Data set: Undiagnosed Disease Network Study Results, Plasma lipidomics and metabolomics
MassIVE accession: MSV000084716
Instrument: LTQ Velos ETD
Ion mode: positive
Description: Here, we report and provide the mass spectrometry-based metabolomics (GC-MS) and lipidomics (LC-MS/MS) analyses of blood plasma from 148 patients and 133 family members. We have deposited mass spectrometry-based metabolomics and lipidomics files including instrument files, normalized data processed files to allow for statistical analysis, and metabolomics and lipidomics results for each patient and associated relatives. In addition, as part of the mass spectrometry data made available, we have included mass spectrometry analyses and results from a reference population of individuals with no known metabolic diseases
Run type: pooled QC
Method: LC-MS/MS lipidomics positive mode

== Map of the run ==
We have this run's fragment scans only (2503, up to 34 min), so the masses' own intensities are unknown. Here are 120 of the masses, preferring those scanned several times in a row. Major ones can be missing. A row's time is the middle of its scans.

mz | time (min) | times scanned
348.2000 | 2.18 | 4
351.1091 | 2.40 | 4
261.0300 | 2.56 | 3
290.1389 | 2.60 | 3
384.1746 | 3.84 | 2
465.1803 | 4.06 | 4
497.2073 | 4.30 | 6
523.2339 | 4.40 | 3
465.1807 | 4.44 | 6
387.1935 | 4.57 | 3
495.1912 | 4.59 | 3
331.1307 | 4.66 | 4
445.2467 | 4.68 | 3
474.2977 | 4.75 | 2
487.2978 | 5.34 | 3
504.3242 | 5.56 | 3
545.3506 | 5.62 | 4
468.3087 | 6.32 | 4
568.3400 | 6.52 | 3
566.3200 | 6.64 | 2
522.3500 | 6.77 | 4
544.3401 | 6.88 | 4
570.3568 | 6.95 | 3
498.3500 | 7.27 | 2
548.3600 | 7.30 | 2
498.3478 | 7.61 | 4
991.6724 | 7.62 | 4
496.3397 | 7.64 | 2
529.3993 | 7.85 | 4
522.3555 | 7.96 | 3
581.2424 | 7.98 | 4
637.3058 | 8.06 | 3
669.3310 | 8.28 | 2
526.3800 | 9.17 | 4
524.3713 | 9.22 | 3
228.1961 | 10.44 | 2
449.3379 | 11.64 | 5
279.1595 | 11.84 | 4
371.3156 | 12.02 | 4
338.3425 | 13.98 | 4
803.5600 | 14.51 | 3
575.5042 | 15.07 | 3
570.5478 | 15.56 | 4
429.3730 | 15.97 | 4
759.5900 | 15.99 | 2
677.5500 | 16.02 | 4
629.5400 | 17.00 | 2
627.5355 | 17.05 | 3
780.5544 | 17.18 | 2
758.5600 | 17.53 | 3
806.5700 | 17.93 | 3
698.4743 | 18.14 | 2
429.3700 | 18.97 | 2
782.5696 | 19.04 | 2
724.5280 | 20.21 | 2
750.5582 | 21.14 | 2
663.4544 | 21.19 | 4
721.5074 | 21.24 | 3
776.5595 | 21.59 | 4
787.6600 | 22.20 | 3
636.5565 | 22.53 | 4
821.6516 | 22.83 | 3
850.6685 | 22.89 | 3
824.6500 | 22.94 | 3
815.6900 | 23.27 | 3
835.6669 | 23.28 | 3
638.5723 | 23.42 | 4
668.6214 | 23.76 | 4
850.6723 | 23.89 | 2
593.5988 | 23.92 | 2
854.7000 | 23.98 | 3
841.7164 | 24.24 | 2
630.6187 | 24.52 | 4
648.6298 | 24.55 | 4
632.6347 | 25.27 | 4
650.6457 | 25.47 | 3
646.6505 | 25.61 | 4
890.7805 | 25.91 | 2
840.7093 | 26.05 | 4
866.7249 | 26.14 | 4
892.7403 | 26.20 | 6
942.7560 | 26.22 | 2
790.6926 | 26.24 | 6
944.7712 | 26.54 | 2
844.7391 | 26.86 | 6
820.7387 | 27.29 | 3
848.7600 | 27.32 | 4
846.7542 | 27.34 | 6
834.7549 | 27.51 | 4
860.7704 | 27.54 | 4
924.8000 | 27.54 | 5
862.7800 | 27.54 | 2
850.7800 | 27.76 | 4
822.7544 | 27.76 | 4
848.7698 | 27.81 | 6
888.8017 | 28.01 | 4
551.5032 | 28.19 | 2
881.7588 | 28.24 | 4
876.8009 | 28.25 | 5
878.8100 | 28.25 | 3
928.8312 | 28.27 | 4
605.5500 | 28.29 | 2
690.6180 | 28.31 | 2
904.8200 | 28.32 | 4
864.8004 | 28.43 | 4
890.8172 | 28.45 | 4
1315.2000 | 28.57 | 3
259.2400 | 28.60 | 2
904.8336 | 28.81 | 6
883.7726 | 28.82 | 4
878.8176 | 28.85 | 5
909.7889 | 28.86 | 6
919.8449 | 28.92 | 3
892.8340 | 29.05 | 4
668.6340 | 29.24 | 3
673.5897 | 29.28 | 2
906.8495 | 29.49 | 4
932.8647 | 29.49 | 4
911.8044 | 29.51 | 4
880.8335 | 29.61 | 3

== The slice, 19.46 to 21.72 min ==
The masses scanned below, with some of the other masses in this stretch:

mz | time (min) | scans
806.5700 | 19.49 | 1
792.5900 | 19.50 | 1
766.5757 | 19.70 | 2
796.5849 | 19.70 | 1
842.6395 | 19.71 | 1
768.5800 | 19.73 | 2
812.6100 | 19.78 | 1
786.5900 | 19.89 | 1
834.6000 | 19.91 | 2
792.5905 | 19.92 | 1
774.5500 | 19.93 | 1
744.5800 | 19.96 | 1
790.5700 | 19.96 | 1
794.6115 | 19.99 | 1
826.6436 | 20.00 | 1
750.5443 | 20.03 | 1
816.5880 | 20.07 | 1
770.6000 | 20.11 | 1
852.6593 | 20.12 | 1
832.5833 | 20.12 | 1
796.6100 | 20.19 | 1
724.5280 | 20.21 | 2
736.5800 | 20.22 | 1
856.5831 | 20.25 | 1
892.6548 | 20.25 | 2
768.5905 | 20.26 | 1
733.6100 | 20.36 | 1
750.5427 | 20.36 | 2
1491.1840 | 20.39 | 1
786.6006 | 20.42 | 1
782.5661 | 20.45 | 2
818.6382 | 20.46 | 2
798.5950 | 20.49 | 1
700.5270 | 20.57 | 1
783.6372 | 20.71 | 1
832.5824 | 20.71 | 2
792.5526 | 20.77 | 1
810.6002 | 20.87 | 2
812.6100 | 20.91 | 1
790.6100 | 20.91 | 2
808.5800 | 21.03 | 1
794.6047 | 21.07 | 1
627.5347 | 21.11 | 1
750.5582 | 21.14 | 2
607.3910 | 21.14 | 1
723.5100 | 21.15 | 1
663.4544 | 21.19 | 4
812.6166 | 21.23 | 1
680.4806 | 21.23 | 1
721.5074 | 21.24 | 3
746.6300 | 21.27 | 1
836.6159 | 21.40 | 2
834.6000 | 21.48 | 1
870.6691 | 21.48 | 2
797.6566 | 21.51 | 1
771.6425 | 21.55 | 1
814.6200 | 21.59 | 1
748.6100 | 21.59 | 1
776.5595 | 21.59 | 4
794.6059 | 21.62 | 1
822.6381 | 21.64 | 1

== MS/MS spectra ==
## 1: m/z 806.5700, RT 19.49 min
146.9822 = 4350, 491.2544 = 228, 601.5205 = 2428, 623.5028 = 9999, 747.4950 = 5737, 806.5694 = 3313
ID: Likely the lipid PC 36:3 (C44H82NO8P, [M+Na]+). Estimated probability 0.83.
Peaks:
  146.9822 C2H5NaO4P+
  747.4950 C41H73NaO8P+
  806.5694 C44H82NNaO8P+ (precursor)

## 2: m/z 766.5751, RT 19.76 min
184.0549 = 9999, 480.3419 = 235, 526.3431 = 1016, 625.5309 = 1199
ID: Ion formula probably C44H81NO7P+. Much of the strong signal is not assigned to this ion.

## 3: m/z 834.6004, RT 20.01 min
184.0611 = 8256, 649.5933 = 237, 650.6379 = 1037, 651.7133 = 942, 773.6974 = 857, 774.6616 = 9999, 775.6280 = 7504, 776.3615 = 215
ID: Composition C48H85NO8P+; not identified further. This scan alone may not settle the call.

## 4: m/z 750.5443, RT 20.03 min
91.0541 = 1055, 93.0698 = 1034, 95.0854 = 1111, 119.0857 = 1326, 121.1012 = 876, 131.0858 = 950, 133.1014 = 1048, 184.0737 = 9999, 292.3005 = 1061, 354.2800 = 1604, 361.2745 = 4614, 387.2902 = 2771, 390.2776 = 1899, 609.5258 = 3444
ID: Composition C43H77NO7P+; not identified further. Estimated probability 0.99.
Peaks:
  91.0541 C7H7+
  93.0698 C7H9+
  95.0854 C7H11+
  119.0857 C9H11+
  121.1012 C9H13+
  131.0858 C10H11+
  133.1014 C10H13+
  184.0737 C5H15NO4P+
  292.3005 C20H38N+
  354.2800 C24H36NO+
  361.2745 C23H37O3+
  387.2902 C25H39O3+
  609.5258 C41H69O3+

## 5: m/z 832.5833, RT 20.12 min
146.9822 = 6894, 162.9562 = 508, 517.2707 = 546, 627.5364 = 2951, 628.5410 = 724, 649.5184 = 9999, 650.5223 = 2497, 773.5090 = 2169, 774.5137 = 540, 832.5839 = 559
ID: C46H84NNaO8P+; most likely C46H84NO8P as [M+Na]+. No structure assigned. Estimated probability 0.93. Class: Glycerophospholipids.
Peaks:
  146.9822 C2H5NaO4P+
  517.2707 C27H43NaO6P+
  773.5090 C43H75NaO8P+
  832.5839 C46H84NNaO8P+ (precursor)

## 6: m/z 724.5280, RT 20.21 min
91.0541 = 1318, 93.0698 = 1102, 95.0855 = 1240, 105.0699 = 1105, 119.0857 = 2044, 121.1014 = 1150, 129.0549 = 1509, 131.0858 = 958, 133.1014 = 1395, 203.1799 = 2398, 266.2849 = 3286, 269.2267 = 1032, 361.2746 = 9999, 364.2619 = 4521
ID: Composition C41H75NO7P+; not identified further. Estimated probability 1.00.
Peaks:
  91.0541 C7H7+
  93.0698 C7H9+
  95.0855 C7H11+
  105.0699 C8H9+
  119.0857 C9H11+
  121.1014 C9H13+
  129.0549 C6H9O3+
  131.0858 C10H11+
  133.1014 C10H13+
  203.1799 C15H23+
  266.2849 C18H36N+
  269.2267 C20H29+
  361.2746 C23H37O3+
  364.2619 C18H39NO4P+

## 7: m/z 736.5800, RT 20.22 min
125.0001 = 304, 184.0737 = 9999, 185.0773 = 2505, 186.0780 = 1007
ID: A weak lead: PC O-32:0;O, C40H82NO8P, [M+H]+. Estimated probability 0.83.
Peaks:
  184.0737 C5H15NO4P+

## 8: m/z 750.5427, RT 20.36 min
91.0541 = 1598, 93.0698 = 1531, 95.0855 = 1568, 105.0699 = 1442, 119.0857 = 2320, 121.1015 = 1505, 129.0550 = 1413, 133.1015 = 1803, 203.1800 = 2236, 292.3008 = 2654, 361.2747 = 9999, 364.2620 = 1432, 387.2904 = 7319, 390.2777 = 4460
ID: Composition C43H77NO7P+; not identified further. Estimated probability 1.00.
Peaks:
  91.0541 C7H7+
  93.0698 C7H9+
  95.0855 C7H11+
  105.0699 C8H9+
  119.0857 C9H11+
  121.1015 C9H13+
  129.0550 C6H9O3+
  133.1015 C10H13+
  203.1800 C15H23+
  292.3008 C20H38N+
  361.2747 C23H37O3+
  387.2904 C25H39O3+

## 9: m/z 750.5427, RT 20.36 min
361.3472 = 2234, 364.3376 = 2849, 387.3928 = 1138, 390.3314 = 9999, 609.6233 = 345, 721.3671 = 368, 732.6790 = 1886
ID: Ion formula probably C43H77NO7P+. This scan alone may not settle the call.

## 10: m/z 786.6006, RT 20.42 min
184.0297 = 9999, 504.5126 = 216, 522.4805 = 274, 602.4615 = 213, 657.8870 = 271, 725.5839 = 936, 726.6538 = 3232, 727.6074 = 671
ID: Ion formula probably C44H85NO8P+. This scan alone may not settle the call. Estimated probability 0.75.
Peaks:
  184.0297 C8H9O3P+•
  725.5839 C43H82O6P+

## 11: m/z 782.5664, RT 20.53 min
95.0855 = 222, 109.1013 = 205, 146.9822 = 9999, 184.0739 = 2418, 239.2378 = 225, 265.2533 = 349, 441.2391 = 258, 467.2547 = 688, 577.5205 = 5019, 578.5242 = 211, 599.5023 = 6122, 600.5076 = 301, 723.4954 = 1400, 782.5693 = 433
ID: [M+Na]+ of PC 34:1, C42H82NO8P. Estimated probability 0.97.
Peaks:
  146.9822 C2H5NaO4P+
  467.2547 C23H41NaO6P+
  723.4954 C39H73NaO8P+
  782.5693 C42H82NNaO8P+ (precursor)

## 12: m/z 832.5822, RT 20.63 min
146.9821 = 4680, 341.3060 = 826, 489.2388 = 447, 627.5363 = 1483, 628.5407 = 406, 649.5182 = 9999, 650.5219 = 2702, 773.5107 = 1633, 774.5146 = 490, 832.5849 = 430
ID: Composition C46H84NNaO8P+; not identified further. Estimated probability 0.91.
Peaks:
  146.9821 C2H5NaO4P+
  341.3060 C21H41O3+
  489.2388 C25H39NaO6P+
  773.5107 C43H75NaO8P+
  832.5849 C46H84NNaO8P+ (precursor)

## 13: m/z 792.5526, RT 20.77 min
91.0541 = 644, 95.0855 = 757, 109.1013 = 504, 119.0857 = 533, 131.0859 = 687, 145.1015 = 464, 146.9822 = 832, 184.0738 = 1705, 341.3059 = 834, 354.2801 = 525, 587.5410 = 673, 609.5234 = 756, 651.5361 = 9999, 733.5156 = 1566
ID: Composition C45H79NO8P+; not identified further. Estimated probability 0.99.
Peaks:
  91.0541 C7H7+
  95.0855 C7H11+
  109.1013 C8H13+
  119.0857 C9H11+
  131.0859 C10H11+
  145.1015 C11H13+
  184.0738 C5H15NO4P+
  341.3059 C21H41O3+
  354.2801 C24H36NO+
  587.5410 C39H71O3+
  651.5361 C43H71O4+
  733.5156 C43H74O7P+

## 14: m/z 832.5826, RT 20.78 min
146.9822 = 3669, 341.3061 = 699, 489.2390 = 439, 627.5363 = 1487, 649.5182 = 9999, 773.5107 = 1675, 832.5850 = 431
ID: A weak lead: PC 38:4, C46H84NO8P, [M+Na]+. Estimated probability 0.50.
Peaks:
  146.9822 C2H5NaO4P+
  341.3061 C21H41O3+
  489.2390 C25H39NaO6P+
  773.5107 C43H75NaO8P+
  832.5850 C46H84NNaO8P+ (precursor)

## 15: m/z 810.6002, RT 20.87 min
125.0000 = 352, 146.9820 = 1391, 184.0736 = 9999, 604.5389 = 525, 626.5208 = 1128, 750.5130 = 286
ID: C46H85NO8P+; most likely C46H84NO8P as [M+H]+. No structure assigned. Estimated probability 0.99.
Peaks:
  184.0736 C5H15NO4P+

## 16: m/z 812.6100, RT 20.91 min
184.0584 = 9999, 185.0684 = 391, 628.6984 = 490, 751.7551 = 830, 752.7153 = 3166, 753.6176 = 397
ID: Ion formula probably C46H85NO8P+. What was isolated is the M+2 isotope of that ion.

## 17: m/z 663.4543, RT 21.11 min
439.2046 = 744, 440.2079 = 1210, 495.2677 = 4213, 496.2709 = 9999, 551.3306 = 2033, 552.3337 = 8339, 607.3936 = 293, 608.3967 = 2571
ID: [M+H]+ of C42H63O4P, probably Tris(2,4-di-tert-butylphenyl)phosphate, CC(C)(C)c1ccc(OP(=O)(Oc2ccc(C(C)(C)C)cc2C(C)(C)C)Oc2ccc(C(C)(C)C)cc2C(C)(C)C)c(C(C)(C)C)c1.

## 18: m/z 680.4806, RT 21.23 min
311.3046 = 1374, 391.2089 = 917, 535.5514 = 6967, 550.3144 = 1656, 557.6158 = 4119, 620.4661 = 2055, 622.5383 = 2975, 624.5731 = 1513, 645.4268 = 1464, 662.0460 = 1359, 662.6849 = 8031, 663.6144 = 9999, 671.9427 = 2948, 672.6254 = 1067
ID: Ion formula probably C42H67NO4P+. This ion alone may not settle the call.

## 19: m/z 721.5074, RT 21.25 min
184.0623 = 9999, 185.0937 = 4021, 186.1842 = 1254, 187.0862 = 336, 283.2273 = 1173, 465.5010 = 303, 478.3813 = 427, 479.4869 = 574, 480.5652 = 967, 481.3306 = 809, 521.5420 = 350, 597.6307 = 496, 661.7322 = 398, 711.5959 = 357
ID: Ion formula probably C38H73O12+. This scan alone may not settle the call. Much of the strong signal is not assigned to this ion.

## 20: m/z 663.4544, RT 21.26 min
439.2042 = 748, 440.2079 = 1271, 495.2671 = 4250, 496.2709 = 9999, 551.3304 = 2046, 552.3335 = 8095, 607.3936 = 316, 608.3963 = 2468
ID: [M+H]+ of C42H63O4P, probably Tris(2,4-di-tert-butylphenyl)phosphate, CC(C)(C)c1ccc(OP(=O)(Oc2ccc(C(C)(C)C)cc2C(C)(C)C)Oc2ccc(C(C)(C)C)cc2C(C)(C)C)c(C(C)(C)C)c1.

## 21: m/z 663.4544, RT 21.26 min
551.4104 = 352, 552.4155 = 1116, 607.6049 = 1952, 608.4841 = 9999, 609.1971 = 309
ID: Composition C42H64O4P+; not identified further. This scan alone may not settle the call.

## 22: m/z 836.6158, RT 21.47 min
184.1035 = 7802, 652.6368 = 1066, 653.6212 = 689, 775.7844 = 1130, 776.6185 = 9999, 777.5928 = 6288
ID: Ion formula probably C48H87NO8P+. This scan alone may not settle the call. Much of the strong signal is not assigned to this ion.

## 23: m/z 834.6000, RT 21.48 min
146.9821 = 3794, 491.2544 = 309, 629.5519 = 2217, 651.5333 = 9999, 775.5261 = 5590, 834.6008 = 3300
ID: Ion formula probably C46H86NNaO8P+. Estimated probability 0.59.
Peaks:
  146.9821 C2H5NaO4P+
  775.5261 C43H77NaO8P+
  834.6008 C46H86NNaO8P+ (precursor)

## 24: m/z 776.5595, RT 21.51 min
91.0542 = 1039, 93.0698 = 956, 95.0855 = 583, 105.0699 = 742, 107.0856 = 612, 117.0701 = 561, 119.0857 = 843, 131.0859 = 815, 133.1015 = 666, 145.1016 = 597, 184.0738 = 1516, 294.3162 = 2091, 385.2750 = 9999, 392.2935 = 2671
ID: Composition C45H79NO7P+; not identified further. Estimated probability 1.00.
Peaks:
  91.0542 C7H7+
  93.0698 C7H9+
  95.0855 C7H11+
  105.0699 C8H9+
  107.0856 C8H11+
  117.0701 C9H9+
  119.0857 C9H11+
  131.0859 C10H11+
  133.1015 C10H13+
  145.1016 C11H13+
  184.0738 C5H15NO4P+
  294.3162 C20H40N+
  385.2750 C25H37O3+

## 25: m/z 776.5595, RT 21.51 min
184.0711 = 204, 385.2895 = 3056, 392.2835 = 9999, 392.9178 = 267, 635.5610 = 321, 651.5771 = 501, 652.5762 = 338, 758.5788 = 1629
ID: Ion formula probably C45H79NO7P+. Estimated probability 0.64.
Peaks:
  385.2895 C29H37+

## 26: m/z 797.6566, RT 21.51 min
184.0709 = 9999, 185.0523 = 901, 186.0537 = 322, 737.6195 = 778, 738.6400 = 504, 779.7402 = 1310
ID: Ion formula probably C46H90N2O6P+. This scan alone may not settle the call. Much of the strong signal is not assigned to this ion.

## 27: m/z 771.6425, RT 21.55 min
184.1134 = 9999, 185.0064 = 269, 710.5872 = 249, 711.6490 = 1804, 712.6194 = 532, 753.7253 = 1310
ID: A weak lead: SM 39:2;O2, C44H87N2O6P, [M+H]+. This scan alone may not settle the call. Estimated probability 0.62.

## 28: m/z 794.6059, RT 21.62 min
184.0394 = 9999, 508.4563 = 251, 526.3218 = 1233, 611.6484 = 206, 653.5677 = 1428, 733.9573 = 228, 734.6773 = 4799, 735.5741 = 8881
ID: Ion formula probably C46H85NO7P+.

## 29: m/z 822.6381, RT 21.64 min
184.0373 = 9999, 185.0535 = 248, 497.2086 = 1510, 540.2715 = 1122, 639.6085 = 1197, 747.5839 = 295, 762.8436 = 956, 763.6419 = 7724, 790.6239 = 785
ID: A weak lead: PC O-40:5, C48H88NO7P, [M+H]+. This scan alone may not settle the call. Estimated probability 0.52.
Peaks:
  184.0373 C4H11NO5P+
  639.6085 C44H79O2+

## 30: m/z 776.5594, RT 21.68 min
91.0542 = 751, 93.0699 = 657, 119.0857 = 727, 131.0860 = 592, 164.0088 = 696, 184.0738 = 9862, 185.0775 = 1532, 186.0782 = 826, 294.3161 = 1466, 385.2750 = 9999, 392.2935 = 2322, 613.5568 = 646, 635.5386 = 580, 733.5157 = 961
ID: Composition C45H79NO7P+; not identified further. Estimated probability 0.99.
Peaks:
  91.0542 C7H7+
  93.0699 C7H9+
  119.0857 C9H11+
  131.0860 C10H11+
  184.0738 C5H15NO4P+
  294.3161 C20H40N+
  385.2750 C25H37O3+
  613.5568 C41H73O3+
  733.5157 C43H74O7P+

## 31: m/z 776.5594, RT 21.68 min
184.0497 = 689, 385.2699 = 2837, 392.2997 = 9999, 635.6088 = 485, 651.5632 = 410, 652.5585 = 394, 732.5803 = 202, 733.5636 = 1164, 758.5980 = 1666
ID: Composition C45H79NO7P+; not identified further.

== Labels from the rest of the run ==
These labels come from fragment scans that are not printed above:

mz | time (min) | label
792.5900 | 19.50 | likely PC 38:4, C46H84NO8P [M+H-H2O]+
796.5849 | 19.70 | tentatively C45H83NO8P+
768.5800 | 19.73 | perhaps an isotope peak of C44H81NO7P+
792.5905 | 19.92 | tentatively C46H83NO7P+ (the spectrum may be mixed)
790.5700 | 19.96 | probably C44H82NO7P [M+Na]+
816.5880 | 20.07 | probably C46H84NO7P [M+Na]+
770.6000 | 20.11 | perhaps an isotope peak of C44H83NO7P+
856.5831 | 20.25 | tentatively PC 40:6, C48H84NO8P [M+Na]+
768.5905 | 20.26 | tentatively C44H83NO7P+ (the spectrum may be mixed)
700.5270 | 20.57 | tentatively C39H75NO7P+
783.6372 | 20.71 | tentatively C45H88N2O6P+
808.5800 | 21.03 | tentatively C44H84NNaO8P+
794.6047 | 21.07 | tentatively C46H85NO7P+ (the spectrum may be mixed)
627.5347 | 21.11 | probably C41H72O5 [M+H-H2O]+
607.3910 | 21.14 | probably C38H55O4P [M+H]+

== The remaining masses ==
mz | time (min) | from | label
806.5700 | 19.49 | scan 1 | likely PC 36:3, C44H82NO8P [M+Na]+
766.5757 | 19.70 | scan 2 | tentatively C44H81NO7P+ (the spectrum may be mixed)
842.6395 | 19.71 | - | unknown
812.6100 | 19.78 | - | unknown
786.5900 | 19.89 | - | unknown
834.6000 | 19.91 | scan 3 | probably C48H85NO8P+
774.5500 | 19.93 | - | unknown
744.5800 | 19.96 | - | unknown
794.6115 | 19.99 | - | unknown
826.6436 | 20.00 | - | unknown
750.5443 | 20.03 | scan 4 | C43H77NO7P+
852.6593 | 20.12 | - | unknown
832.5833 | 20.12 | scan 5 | probably C46H84NO8P [M+Na]+
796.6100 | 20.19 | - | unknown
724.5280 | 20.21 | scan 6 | C41H75NO7P+
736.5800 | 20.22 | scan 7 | tentatively PC O-32:0;O, C40H82NO8P [M+H]+
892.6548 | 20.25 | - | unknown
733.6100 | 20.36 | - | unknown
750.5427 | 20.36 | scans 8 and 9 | C43H77NO7P+
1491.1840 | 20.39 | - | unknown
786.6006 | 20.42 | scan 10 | tentatively C44H85NO8P+
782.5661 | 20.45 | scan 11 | PC 34:1, C42H82NO8P [M+Na]+
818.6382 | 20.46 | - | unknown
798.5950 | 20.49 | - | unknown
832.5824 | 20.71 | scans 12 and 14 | tentatively PC 38:4, C46H84NO8P [M+Na]+
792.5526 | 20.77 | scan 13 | C45H79NO8P+
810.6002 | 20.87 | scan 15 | probably C46H84NO8P [M+H]+
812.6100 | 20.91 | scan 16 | perhaps an isotope peak of C46H85NO8P+
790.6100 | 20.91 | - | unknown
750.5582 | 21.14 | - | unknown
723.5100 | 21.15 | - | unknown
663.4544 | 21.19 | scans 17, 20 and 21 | likely Tris(2,4-di-tert-butylphenyl)phosphate, C42H63O4P [M+H]+, usually a lab contaminant
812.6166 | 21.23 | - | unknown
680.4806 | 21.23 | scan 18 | tentatively C42H67NO4P+
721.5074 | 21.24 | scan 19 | tentatively C38H73O12+ (the spectrum may be mixed)
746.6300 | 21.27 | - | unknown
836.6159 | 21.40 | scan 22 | tentatively C48H87NO8P+ (the spectrum may be mixed)
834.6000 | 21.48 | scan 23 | tentatively C46H86NNaO8P+
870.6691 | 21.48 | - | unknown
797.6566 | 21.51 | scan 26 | tentatively C46H90N2O6P+ (the spectrum may be mixed)
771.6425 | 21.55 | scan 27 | tentatively SM 39:2;O2, C44H87N2O6P [M+H]+
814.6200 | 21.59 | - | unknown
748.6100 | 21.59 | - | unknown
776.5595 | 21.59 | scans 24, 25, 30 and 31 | C45H79NO7P+
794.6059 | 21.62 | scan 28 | tentatively C46H85NO7P+
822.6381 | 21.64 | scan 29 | tentatively PC O-40:5, C48H88NO7P [M+H]+